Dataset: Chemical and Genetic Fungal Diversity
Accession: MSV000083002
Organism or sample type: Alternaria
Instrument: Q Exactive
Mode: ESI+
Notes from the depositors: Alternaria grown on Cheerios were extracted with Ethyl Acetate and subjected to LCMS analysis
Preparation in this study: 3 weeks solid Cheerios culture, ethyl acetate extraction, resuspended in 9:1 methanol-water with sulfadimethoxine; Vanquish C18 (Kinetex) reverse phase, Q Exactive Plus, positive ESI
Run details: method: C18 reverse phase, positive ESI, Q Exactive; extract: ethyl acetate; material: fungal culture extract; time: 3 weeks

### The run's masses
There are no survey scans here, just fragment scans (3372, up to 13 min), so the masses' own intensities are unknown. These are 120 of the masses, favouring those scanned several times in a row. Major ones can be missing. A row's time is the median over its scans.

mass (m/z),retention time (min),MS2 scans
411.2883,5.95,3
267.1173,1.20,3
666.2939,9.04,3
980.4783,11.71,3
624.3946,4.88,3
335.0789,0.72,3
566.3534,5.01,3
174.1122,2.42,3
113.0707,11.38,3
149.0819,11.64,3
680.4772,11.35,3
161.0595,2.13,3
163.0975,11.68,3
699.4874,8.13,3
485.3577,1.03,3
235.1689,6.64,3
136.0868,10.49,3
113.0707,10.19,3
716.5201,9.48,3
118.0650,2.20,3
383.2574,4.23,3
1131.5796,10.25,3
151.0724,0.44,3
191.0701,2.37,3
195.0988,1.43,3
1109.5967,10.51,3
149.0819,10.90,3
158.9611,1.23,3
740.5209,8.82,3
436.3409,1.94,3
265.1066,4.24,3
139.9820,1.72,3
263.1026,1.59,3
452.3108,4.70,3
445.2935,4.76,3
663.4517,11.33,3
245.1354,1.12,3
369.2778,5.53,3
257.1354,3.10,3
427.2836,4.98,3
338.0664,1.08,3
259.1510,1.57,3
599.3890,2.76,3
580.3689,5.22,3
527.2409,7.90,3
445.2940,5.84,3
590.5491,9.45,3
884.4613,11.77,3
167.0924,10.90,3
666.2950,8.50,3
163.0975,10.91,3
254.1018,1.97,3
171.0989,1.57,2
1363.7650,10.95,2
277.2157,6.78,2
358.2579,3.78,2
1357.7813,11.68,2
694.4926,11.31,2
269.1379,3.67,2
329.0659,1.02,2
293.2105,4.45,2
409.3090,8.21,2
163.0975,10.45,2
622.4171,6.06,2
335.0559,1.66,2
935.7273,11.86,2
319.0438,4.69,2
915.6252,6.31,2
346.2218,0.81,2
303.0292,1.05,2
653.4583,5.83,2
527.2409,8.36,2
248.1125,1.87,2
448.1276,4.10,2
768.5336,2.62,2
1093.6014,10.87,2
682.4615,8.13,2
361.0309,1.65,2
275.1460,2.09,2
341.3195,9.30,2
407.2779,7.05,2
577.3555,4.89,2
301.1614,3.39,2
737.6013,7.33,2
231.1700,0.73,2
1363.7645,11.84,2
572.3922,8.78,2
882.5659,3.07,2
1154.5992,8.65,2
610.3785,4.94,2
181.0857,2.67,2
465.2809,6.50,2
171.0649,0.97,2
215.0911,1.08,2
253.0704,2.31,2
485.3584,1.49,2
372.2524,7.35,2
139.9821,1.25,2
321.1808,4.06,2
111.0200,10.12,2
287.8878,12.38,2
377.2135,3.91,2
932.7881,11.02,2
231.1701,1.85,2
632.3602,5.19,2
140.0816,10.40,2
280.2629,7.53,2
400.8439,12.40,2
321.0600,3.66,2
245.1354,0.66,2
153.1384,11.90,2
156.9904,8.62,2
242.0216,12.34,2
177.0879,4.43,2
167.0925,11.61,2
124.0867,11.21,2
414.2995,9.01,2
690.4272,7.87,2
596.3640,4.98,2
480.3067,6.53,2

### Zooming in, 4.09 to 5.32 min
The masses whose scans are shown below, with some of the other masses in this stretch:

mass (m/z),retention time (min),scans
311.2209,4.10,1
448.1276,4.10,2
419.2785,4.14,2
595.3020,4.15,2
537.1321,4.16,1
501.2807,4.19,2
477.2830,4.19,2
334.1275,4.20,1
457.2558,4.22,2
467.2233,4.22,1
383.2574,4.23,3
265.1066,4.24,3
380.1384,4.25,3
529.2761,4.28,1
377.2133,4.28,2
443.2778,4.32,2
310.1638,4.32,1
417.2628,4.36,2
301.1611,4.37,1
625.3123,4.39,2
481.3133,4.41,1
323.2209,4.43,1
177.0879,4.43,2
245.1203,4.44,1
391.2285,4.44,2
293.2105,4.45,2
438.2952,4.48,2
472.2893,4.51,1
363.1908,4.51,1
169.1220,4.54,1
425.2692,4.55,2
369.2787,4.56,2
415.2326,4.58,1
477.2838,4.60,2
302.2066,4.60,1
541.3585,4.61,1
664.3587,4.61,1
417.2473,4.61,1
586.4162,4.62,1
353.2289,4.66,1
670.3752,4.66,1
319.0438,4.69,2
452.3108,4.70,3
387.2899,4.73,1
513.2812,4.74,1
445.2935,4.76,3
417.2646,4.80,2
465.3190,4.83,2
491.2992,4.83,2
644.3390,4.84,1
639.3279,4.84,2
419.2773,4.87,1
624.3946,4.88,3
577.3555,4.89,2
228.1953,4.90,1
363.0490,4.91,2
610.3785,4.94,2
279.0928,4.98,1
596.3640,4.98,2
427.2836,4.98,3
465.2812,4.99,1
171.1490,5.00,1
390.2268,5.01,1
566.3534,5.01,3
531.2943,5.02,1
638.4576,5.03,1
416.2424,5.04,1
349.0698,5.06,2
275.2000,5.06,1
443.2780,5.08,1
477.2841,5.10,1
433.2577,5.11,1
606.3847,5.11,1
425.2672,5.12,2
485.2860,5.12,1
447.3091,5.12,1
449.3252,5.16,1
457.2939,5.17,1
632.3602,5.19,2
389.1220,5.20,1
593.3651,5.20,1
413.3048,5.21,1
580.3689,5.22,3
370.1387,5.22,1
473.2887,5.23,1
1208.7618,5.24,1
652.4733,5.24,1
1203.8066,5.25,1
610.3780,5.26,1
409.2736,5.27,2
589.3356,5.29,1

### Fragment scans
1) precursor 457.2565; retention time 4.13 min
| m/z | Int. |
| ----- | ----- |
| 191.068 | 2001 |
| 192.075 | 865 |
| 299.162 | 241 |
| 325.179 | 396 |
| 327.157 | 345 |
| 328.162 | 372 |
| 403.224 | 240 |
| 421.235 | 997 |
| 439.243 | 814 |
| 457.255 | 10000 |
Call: C25H38NaO6+; most likely C25H38O6 as [M+Na]+. No structure assigned. This scan alone may not settle the call.

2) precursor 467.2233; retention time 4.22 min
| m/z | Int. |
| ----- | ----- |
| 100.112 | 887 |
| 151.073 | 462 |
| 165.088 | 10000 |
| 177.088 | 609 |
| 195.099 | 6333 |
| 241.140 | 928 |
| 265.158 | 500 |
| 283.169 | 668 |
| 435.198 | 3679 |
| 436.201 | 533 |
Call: C22H36NaO9+; most likely C22H36O9 as [M+Na]+. No structure assigned. This scan alone may not settle the call.

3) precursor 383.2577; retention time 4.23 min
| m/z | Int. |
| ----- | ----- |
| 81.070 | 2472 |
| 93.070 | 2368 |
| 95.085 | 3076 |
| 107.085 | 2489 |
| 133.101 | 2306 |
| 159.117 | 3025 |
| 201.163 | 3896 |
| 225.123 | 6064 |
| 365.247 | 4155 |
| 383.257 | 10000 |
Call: Neutral losses: H2O to 365.247. Fragments with one fitting formula: 159.117 C12H15+, 107.085 C8H11+, 95.085 C7H11+, 93.070 C7H9+, 81.070 C6H9+.

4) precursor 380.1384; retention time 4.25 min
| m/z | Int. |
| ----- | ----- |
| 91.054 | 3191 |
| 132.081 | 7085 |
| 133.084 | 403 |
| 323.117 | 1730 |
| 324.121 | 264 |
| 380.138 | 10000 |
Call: Likely Benzomalvin B, CN1C(=O)c2ccccc2-n2c(nc3ccccc3c2=O)C1=Cc1ccccc1 (C24H17N3O2, [M+H]+). Likely class: Pyrimidodiazepines.
Ranked candidates for C24H17N3O2 [M+H]+: Benzomalvin B, CN1C(=O)c2ccccc2-n2c(nc3ccccc3c2=O)C1=Cc1ccccc1 71%; not listed 29%

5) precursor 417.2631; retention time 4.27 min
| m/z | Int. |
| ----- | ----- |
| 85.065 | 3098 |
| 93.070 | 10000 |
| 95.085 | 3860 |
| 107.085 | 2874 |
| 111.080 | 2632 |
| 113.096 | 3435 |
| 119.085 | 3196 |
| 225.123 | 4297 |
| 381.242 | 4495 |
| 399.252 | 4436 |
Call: Neutral losses: H2O to 399.252, 2 H2O to 381.242. Fragments with one fitting formula: 119.085 C9H11+, 113.096 C7H13O+, 95.085 C7H11+, 93.070 C7H9+, 85.065 C5H9O+.

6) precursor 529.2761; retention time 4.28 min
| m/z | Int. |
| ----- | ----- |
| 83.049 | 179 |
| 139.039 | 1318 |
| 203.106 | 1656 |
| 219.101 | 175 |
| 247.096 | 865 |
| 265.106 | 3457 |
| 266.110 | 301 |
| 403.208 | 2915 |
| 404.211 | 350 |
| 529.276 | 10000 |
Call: C28H42NaO8+; most likely C28H42O8 as [M+Na]+. No structure assigned.

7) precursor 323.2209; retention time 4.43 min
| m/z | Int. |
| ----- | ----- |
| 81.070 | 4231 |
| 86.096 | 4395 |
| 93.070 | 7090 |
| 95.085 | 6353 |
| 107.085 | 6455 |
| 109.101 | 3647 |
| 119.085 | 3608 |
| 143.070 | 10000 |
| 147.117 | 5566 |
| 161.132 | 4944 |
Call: Fragments with one fitting formula: 147.117 C11H15+, 143.070 C7H11O3+, 107.085 C8H11+, 95.085 C7H11+, 93.070 C7H9+.

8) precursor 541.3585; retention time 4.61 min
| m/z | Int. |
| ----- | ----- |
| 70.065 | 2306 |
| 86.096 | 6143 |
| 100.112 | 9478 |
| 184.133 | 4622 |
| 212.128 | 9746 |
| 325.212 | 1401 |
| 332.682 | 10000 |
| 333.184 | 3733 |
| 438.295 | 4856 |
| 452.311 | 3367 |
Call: C27H49N4O7+; most likely C27H48N4O7 as [M+H]+. No structure assigned. Likely class: Carboxylic acids and derivatives.

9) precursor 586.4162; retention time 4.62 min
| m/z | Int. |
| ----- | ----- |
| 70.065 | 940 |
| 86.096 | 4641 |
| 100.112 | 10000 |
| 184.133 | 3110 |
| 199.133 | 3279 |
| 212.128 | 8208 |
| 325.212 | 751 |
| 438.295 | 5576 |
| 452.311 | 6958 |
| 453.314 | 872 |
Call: C29H56N5O7+; most likely C29H52N4O7 as [M+NH4]+. No structure assigned.

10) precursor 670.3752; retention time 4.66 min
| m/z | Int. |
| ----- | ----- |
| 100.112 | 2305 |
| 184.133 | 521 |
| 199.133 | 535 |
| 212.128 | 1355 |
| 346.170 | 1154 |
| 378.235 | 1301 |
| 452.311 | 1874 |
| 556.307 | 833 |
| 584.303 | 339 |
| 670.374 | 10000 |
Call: Fragments with one fitting formula: 100.112 C6H14N+.

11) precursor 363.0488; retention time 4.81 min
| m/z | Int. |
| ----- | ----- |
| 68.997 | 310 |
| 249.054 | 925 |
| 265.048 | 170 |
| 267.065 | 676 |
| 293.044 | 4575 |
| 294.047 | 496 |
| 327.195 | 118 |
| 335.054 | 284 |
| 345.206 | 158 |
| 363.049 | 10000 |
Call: Tentative formulas, best first: C12H15N2O9S+, score 0.54; C20H11O7+, score 0.45. Top candidate: [M+H]+ of C12H14N2O9S.

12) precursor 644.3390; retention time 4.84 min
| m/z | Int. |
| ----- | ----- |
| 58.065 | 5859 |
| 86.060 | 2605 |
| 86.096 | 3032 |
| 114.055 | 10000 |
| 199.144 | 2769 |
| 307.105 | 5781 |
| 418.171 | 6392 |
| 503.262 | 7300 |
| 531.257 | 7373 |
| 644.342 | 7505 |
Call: Tentatively [b-MePro] destruxin E chlorohydrin, CCC(C)C1NC(=O)C2C(C)CCN2C(=O)C(CC(O)CCl)OC(=O)CCNC(=O)C(C)N(C)C(=O)C(C(C)C)N(C)C1=O or a related isomer (C30H50ClN5O8, [M+H]+). Likely class: Peptidomimetics.
Ranked candidates for C30H50ClN5O8 [M+H]+: [b-MePro] destruxin E chlorohydrin, CCC(C)C1NC(=O)C2C(C)CCN2C(=O)C(CC(O)CCl)OC(=O)CCNC(=O)C(C)N(C)C(=O)C(C(C)C)N(C)C1=O 35%; not listed 65%

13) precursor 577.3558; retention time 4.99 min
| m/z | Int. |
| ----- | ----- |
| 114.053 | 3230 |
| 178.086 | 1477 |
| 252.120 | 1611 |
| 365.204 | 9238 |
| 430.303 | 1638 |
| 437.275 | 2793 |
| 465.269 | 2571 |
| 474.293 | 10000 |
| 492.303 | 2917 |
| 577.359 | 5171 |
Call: C28H50N4NaO7+; most likely C28H50N4O7 as [M+Na]+. No structure assigned.

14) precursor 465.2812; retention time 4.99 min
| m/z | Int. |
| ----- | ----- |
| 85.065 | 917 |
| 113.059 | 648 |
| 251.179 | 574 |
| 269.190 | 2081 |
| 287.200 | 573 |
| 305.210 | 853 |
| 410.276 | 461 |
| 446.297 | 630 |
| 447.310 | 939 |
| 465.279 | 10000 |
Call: Tentative composition C24H42NaO7+. This spectrum alone may not be enough to confirm it.

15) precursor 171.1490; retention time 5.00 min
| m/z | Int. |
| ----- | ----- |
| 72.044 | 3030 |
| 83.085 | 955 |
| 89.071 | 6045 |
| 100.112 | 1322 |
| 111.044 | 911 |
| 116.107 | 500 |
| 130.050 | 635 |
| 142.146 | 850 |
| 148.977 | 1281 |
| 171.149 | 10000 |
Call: C9H19N2O+; most likely C9H18N2O as [M+H]+. No structure assigned.

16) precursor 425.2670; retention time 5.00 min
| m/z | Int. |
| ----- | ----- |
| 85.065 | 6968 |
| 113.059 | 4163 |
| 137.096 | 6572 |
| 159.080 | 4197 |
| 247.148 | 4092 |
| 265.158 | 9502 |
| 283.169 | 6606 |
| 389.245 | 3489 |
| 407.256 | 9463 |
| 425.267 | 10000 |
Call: The ion is C27H37O4+.

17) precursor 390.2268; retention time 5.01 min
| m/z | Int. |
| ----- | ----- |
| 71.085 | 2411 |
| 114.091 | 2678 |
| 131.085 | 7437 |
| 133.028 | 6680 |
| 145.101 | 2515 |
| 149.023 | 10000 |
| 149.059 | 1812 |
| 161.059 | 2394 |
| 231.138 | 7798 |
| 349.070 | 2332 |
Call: The ion is C22H32NO5+. Likely class: Naphthofurans.

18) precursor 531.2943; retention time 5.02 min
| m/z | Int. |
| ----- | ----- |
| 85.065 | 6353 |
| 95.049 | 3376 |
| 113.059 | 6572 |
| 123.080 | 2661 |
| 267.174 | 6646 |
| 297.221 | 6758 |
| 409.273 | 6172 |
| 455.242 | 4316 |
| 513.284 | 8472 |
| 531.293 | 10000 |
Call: The ion is C30H43O8+.

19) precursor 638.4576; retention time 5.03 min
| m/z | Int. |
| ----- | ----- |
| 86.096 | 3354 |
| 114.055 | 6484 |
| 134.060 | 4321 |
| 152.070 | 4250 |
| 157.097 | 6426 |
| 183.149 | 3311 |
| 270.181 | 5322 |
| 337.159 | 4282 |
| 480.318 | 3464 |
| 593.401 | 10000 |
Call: Neutral losses: C2H7N to 593.401. Fragments with one fitting formula: 157.097 C7H13N2O2+, 152.070 C8H10NO2+, 114.055 C5H8NO2+, 86.096 C5H12N+.

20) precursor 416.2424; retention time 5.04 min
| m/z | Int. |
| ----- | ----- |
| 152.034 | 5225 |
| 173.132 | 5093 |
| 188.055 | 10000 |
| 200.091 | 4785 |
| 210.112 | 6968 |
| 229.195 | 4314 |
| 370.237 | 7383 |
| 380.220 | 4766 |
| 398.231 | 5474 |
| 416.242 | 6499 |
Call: The ion is C24H34NO5+.

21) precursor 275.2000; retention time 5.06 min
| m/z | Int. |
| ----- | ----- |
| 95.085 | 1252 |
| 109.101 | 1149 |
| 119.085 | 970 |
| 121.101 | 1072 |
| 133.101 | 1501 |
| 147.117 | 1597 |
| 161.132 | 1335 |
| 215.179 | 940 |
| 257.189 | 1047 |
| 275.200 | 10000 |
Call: The ion is C18H27O2+. Likely class: Fatty Acyls.

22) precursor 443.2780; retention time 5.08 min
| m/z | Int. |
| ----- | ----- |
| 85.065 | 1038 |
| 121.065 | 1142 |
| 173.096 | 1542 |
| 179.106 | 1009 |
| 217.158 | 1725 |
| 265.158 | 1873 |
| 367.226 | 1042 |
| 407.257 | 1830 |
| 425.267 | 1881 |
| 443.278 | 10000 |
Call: The ion is C27H39O5+.

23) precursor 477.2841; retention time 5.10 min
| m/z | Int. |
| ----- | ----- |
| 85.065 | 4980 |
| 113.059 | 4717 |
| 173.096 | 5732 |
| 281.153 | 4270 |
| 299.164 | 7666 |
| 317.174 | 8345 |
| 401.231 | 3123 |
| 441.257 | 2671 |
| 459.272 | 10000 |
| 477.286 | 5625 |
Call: The ion is C27H41O7+.

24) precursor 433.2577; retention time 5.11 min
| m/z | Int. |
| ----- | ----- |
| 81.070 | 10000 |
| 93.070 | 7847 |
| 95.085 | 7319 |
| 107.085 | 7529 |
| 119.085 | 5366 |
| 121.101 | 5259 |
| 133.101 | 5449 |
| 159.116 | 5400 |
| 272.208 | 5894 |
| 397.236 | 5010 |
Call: Tentative composition C25H37O6+.

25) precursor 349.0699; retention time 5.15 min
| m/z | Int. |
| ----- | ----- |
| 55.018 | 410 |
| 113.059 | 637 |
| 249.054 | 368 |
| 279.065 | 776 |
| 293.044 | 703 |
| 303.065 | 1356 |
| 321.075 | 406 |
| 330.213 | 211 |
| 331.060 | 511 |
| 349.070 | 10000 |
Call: The ion is C20H13O6+.

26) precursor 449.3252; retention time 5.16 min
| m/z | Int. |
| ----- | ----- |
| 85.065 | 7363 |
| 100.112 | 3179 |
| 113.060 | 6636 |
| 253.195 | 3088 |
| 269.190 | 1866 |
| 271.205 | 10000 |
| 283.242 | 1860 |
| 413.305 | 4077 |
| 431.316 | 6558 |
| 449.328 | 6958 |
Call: Tentative composition C27H45O5+.

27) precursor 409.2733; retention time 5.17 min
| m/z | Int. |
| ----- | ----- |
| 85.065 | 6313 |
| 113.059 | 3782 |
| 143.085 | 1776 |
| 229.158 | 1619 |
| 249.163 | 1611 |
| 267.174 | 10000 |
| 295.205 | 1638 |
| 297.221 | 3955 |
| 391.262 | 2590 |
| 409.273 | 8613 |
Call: Tentative composition C27H37O3+.

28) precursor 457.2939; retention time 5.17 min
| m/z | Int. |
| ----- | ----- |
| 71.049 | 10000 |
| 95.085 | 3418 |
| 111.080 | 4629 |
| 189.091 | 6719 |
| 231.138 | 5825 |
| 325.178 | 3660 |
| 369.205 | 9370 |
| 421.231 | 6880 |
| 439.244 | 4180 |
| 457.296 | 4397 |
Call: The ion is C28H41O5+.

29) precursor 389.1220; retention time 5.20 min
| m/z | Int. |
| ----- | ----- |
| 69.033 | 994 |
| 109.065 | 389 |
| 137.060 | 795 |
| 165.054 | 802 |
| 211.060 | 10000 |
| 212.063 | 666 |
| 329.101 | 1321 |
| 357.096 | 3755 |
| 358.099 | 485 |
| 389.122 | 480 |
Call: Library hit: 3-O-methylfunicone; C20H20O8; [M+H]+; CC=Cc1occ(C(=O)c2c(OC)cc(OC)cc2C(=O)OC)c(=O)c1OC.

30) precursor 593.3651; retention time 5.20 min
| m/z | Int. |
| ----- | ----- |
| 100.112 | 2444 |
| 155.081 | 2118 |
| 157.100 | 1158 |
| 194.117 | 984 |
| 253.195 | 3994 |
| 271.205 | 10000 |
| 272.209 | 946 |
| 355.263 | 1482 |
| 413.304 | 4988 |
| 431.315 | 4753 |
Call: C33H53O9+; most likely C33H52O9 as [M+H]+. No structure assigned. Likely class: Steroids and steroid derivatives.

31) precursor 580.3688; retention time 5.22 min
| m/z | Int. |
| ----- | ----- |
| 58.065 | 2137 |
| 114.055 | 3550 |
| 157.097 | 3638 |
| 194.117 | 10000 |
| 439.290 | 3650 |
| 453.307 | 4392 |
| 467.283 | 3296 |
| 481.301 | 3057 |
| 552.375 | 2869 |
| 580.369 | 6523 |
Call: C29H49N5O7, [M+H]+: destruxin B2 or an isomer (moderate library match). CC(C)CC1OC(=O)CCNC(=O)C(C)N(C)C(=O)C(C(C)C)N(C)C(=O)C(C(C)C)NC(=O)C2CCCN2C1=O Ambiguous: 3-L-Valinedestruxin B (CCC(C)C1NC(=O)C2CCCN2C(=O)C(CC(C)C)OC(=O)CCNC(=O)C(C)N(C)C(=O)C(C(C)C)NC1=O) fits too.

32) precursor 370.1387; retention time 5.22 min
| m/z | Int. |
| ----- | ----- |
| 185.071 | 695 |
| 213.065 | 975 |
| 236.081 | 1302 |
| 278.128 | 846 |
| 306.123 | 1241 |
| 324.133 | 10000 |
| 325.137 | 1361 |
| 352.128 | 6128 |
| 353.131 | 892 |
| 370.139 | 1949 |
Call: C19H20N3O5+; most likely C19H19N3O5 as [M+H]+. No structure assigned.

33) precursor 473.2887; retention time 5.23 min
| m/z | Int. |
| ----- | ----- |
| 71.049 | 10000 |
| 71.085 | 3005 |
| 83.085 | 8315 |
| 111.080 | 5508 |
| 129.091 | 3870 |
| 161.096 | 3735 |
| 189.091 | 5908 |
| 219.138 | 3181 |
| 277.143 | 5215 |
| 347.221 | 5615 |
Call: The ion is C28H41O6+.

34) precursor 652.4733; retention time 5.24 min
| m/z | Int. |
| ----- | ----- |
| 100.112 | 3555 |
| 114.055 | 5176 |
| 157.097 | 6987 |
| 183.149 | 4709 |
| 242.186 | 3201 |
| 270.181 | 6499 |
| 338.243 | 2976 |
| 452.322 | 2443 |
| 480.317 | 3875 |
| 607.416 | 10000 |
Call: Neutral losses: C2H7N to 607.416. Fragments with one fitting formula: 157.097 C7H13N2O2+, 114.055 C5H8NO2+, 100.112 C6H14N+.

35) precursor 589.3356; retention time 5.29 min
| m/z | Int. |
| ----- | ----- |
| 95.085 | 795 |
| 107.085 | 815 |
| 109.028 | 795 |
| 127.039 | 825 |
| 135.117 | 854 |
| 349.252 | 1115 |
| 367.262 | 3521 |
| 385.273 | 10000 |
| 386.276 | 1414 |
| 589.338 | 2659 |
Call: C33H49O9+; most likely C33H48O9 as [M+H]+. No structure assigned.

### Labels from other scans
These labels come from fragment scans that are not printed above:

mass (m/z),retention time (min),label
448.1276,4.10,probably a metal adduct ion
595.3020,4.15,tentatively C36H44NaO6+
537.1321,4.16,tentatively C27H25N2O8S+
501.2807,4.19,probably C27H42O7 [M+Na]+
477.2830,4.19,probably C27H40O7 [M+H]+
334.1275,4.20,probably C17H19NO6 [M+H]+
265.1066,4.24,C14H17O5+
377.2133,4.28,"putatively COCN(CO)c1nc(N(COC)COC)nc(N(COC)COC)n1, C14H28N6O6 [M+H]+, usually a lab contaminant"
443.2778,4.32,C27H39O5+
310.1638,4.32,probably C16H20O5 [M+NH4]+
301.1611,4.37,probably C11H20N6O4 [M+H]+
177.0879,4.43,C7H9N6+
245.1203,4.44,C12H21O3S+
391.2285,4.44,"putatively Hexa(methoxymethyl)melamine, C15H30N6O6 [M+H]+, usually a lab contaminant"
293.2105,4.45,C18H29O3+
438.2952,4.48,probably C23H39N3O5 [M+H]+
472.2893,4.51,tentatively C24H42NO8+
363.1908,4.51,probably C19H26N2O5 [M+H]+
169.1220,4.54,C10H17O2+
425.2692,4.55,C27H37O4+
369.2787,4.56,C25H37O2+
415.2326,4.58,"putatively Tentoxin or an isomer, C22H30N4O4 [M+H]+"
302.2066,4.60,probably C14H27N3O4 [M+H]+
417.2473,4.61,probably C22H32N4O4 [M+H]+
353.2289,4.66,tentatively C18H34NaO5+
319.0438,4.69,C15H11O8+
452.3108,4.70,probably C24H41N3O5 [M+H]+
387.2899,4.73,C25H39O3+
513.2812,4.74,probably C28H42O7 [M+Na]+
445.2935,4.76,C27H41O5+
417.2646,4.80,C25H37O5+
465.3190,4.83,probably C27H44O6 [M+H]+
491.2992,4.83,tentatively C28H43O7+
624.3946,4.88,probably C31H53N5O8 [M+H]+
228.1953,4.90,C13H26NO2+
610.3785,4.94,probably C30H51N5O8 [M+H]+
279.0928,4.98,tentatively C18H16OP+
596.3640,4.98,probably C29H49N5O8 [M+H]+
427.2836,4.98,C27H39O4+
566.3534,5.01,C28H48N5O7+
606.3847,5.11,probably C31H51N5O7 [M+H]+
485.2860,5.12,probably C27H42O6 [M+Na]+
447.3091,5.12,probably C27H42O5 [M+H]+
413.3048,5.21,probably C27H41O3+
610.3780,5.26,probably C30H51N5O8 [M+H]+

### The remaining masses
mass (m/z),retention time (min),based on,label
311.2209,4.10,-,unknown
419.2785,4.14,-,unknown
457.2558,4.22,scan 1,probably C25H38O6 [M+Na]+
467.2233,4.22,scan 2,probably C22H36O9 [M+Na]+
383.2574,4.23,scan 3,unknown
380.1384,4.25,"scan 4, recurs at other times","likely Benzomalvin B, C24H17N3O2 [M+H]+ (perhaps background, or a peak's tail)"
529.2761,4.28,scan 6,probably C28H42O8 [M+Na]+
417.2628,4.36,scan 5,unknown
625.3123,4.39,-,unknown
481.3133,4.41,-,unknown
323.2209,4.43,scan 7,unknown
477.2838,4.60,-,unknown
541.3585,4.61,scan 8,probably C27H48N4O7 [M+H]+
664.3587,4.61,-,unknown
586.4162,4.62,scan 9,probably C29H52N4O7 [M+NH4]+
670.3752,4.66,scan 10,unknown
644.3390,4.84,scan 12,"tentatively [b-MePro] destruxin E chlorohydrin or an isomer, C30H50ClN5O8 [M+H]+"
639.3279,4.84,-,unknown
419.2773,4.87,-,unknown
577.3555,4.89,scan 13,probably C28H50N4O7 [M+Na]+
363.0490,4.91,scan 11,unknown
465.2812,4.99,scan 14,tentatively C24H42NaO7+
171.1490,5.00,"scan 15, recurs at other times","probably C9H18N2O [M+H]+ (perhaps background, or a peak's tail)"
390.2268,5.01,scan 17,C22H32NO5+
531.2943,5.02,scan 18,C30H43O8+
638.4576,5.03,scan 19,unknown
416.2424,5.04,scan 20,C24H34NO5+
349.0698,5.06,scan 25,C20H13O6+
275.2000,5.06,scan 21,C18H27O2+
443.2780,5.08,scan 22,C27H39O5+
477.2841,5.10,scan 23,C27H41O7+
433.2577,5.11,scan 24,tentatively C25H37O6+
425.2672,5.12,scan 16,C27H37O4+
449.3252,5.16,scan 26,tentatively C27H45O5+
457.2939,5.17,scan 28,C28H41O5+
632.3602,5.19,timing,probably [M+Na]+ of the molecule that gives 610.3780 (C30H51N5O8)
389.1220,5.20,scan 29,"putatively 3-O-methylfunicone, C20H20O8 [M+H]+"
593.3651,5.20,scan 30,probably C33H52O9 [M+H]+
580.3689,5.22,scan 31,"tentatively destruxin B2 or an isomer, C29H49N5O7 [M+H]+"
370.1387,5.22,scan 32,probably C19H19N3O5 [M+H]+
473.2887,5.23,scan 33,C28H41O6+
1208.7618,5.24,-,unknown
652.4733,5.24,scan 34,unknown
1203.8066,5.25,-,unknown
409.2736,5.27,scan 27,tentatively C27H37O3+
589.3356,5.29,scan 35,probably C33H48O9 [M+H]+

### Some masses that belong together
- At 5.26 min, 2 masses probably come from one molecule, C30H51N5O8: 610.3780 [M+H]+ and 632.3602 [M+Na]+.